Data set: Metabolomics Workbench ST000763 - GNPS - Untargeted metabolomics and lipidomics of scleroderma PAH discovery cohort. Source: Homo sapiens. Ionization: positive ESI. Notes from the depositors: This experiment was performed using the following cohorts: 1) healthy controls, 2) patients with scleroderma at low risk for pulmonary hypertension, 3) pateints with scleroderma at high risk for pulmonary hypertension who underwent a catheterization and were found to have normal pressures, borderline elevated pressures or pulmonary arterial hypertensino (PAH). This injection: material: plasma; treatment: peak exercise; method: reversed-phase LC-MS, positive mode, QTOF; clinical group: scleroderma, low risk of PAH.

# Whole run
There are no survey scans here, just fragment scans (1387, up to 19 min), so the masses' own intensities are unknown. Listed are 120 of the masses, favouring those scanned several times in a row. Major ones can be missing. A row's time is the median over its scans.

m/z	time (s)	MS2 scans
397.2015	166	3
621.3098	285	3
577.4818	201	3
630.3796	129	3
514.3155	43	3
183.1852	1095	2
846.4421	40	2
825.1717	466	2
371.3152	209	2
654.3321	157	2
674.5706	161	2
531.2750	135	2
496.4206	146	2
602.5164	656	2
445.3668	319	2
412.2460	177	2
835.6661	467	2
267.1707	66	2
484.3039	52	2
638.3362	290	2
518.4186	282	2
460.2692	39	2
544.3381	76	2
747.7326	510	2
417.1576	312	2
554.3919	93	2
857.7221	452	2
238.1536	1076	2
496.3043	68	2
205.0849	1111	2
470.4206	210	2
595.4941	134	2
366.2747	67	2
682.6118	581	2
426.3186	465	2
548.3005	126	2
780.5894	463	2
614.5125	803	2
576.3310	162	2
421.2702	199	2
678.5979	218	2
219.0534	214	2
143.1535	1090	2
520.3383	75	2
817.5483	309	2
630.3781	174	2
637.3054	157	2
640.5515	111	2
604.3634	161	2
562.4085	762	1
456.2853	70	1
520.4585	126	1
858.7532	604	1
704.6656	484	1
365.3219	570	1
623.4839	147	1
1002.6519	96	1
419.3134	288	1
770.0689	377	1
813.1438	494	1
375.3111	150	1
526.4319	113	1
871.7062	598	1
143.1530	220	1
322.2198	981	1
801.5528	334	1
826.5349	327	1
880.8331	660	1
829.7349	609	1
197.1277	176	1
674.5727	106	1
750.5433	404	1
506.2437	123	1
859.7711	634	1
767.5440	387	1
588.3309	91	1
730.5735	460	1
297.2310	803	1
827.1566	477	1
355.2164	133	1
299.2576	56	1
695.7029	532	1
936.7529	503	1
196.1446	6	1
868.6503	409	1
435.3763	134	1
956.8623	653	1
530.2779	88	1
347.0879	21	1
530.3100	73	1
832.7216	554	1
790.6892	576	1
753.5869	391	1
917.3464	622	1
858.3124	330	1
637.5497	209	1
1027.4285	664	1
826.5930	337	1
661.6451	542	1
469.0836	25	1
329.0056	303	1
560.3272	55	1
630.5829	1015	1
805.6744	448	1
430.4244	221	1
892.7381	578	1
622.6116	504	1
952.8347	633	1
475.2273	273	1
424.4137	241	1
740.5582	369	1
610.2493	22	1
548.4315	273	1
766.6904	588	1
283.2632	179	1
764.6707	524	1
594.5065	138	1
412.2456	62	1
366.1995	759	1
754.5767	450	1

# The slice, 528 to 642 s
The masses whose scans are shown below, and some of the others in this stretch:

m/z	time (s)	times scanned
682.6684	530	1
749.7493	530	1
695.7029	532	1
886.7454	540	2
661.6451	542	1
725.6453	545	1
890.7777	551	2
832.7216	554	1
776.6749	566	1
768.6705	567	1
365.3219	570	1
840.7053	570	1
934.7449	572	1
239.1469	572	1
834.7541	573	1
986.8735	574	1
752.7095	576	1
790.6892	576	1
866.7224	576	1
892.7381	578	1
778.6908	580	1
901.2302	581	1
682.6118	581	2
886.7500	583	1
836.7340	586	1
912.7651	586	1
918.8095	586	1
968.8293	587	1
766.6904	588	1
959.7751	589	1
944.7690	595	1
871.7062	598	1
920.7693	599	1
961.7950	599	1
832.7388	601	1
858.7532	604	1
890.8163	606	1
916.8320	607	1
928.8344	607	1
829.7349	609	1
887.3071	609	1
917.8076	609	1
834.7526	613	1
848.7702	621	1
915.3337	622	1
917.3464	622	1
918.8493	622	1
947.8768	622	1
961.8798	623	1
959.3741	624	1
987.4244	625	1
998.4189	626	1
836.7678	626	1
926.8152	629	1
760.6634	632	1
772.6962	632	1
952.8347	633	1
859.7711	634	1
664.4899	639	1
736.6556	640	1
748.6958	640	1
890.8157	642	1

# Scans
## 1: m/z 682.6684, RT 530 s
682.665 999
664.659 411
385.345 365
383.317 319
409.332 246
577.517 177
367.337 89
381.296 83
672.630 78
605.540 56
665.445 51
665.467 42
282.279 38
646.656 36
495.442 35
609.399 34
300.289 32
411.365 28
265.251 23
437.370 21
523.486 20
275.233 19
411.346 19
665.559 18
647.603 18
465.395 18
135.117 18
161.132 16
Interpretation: Neutral losses: H2O to 664.659. Ranked ion formulas (unconfirmed): C43H88NO4+ 0.49. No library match.

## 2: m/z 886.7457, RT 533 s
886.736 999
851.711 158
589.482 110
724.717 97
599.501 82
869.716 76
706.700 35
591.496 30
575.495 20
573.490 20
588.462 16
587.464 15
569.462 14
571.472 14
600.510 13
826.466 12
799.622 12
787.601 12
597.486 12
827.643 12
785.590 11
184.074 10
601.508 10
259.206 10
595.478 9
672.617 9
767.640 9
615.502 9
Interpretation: Neutral losses: NH3 to 869.716, H2O + NH3 to 851.711. No formula scored well. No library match.

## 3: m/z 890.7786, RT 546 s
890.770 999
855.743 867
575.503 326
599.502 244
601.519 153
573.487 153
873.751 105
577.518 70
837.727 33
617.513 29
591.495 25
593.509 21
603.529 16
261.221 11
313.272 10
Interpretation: Neutral losses: NH3 to 873.751, H2O + NH3 to 855.743. No formula scored well. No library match.

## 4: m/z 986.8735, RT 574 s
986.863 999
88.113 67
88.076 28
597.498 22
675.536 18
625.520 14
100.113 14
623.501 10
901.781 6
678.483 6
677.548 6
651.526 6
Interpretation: Low-mass fragments fit 100.113 C6H14N+, 88.076 C4H10NO+. No formula scored well. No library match.

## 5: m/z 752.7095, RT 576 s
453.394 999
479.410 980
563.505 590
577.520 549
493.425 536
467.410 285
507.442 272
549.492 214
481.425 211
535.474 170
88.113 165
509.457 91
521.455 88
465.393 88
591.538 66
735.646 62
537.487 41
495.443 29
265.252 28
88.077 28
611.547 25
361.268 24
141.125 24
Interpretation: Tentative composition C47H94NO5+. A better scan would help confirm this.

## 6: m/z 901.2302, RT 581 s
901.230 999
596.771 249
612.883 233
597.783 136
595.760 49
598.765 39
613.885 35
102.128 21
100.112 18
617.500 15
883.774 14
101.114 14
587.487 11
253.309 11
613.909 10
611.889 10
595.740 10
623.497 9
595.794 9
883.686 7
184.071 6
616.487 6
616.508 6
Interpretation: Low-mass fragments fit 102.128 C6H16N+, 100.112 C6H14N+. No formula scored well. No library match.

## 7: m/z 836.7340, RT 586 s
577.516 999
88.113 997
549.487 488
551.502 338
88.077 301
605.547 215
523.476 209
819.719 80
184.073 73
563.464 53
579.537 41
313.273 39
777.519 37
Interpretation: Tentative composition C51H98NO7+. Confidence 0.67.

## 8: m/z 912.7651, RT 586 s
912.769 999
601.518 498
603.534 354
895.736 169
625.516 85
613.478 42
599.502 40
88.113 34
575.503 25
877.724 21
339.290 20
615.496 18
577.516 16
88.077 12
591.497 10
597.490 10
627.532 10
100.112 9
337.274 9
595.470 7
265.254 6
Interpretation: Neutral losses: NH3 to 895.736. Tentative composition C57H102NO7+.

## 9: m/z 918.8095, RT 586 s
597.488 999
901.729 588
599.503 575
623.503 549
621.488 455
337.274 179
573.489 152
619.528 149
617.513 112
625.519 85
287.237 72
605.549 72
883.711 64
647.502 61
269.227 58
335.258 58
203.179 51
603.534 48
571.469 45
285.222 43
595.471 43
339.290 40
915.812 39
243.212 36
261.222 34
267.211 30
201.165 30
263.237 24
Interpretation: Tentative composition C57H108NO7+. Some main peaks are unassigned, so the spectrum may be mixed.

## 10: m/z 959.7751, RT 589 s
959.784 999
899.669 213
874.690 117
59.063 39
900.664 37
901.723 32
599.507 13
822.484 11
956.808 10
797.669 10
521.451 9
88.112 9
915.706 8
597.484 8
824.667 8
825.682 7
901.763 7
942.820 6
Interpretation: Tentative composition C61H103N2O6+. Another ion of the same compound would help confirm this.

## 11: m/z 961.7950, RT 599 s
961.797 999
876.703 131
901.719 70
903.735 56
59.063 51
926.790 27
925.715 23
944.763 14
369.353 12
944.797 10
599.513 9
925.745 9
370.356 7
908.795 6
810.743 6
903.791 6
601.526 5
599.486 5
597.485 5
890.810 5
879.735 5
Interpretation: Tentative composition C61H105N2O6+. Another ion of the same compound would help confirm this. Confidence 0.68.

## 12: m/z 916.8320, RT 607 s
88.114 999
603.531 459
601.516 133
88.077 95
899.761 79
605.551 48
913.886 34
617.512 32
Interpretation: Composition C58H110NO6+; not identified further.

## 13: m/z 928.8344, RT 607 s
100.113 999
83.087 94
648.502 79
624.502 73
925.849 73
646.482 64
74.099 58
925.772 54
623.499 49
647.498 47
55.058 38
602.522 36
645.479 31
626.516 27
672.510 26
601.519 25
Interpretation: Tentative composition C59H110NO6+. Confidence 0.57.

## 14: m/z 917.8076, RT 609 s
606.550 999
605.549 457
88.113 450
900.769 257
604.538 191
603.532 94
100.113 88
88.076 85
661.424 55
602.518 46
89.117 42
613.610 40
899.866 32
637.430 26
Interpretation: Low-mass fragments fit 100.113 C6H14N+, 88.113 C5H14N+, 88.076 C4H10NO+. No formula scored well. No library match.

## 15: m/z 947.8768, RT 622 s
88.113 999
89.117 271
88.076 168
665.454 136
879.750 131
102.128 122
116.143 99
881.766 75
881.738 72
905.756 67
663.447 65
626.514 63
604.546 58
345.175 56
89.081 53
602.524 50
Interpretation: Low-mass fragments fit 116.143 C7H18N+, 102.128 C6H16N+, 88.113 C5H14N+, 88.076 C4H10NO+. No formula scored well. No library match.

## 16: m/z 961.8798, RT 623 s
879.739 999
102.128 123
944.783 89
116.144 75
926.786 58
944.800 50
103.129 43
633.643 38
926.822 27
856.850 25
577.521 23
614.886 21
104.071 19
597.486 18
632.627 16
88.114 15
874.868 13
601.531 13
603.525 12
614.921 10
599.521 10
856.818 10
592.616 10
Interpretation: Low-mass fragments fit 116.144 C7H18N+, 102.128 C6H16N+. No formula scored well. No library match.

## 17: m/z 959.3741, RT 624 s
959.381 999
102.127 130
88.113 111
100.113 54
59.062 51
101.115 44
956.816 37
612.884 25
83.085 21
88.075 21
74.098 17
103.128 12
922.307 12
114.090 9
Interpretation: Low-mass fragments fit 102.127 C6H16N+, 88.113 C5H14N+, 88.075 C4H10NO+, 83.085 C6H11+. No formula scored well. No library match.

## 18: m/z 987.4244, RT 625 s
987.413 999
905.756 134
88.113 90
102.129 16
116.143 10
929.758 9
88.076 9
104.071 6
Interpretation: Low-mass fragments fit 116.143 C7H18N+, 88.113 C5H14N+, 88.076 C4H10NO+. No formula scored well. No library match.

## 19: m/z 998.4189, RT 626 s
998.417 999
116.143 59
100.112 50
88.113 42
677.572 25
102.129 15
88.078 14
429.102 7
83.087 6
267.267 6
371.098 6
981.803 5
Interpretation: Low-mass fragments fit 116.143 C7H18N+, 100.112 C6H14N+, 88.113 C5H14N+. No formula scored well. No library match.

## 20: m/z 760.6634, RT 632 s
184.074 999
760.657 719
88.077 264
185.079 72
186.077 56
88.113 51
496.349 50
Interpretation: Low-mass fragments fit 88.113 C5H14N+, 88.077 C4H10NO+. No formula scored well. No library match.

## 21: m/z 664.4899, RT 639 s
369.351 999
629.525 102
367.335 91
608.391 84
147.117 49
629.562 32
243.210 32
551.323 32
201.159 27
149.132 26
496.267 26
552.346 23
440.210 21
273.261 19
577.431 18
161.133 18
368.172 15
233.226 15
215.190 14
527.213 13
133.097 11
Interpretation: Ranked ion formulas (unconfirmed): C37H66N3O7+ 0.10. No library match.

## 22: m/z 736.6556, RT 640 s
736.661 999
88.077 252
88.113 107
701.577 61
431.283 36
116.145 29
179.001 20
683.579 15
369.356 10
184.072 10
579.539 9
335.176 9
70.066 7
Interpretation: Low-mass fragments fit 116.145 C7H18N+, 88.113 C5H14N+. No formula scored well. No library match.

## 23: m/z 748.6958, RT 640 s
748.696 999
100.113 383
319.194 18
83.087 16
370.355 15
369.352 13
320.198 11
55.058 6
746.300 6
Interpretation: Tentative composition C51H90NO2+. Confidence 0.43.

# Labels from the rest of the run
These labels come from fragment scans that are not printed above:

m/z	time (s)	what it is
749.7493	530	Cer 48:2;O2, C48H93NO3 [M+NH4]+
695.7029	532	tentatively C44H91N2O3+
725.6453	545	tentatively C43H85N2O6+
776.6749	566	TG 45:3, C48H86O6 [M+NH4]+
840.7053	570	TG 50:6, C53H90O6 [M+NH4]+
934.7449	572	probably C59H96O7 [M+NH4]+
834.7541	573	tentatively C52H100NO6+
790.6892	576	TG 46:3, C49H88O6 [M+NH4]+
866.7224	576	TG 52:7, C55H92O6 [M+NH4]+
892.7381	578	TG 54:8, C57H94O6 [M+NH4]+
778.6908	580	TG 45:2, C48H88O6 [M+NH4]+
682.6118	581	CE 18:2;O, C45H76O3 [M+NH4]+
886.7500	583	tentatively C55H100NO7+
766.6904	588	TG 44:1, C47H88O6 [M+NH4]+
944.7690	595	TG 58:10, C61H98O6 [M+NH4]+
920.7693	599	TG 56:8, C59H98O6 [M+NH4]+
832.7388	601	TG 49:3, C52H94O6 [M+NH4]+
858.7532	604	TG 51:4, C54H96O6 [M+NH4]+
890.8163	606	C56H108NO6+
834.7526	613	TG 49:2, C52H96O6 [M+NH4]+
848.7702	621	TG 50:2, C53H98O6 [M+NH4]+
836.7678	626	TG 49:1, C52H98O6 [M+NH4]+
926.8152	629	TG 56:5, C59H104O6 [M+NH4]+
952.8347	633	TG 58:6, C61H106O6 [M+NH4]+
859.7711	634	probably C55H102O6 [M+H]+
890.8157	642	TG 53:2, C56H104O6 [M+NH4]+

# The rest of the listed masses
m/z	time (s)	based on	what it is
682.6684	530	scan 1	unknown
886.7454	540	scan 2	unknown
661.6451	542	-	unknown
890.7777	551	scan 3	unknown
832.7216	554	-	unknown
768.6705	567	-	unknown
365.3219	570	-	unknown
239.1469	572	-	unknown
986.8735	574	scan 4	unknown
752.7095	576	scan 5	tentatively C47H94NO5+
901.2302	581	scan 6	unknown
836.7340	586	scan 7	tentatively C51H98NO7+
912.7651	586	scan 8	tentatively C57H102NO7+
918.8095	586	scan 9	tentatively C57H108NO7+ (the spectrum may be mixed)
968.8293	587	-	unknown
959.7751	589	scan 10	tentatively C61H103N2O6+
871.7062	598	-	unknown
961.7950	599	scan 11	tentatively C61H105N2O6+
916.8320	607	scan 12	probably C58H110NO6+
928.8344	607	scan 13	tentatively C59H110NO6+
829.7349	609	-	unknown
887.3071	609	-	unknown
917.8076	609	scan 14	unknown
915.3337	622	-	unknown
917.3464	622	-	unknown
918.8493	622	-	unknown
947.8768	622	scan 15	unknown
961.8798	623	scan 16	unknown
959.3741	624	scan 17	unknown
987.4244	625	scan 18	unknown
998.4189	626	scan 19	unknown
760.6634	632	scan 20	unknown
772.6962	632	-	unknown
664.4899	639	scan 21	unknown
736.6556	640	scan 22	unknown
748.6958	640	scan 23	tentatively C51H90NO2+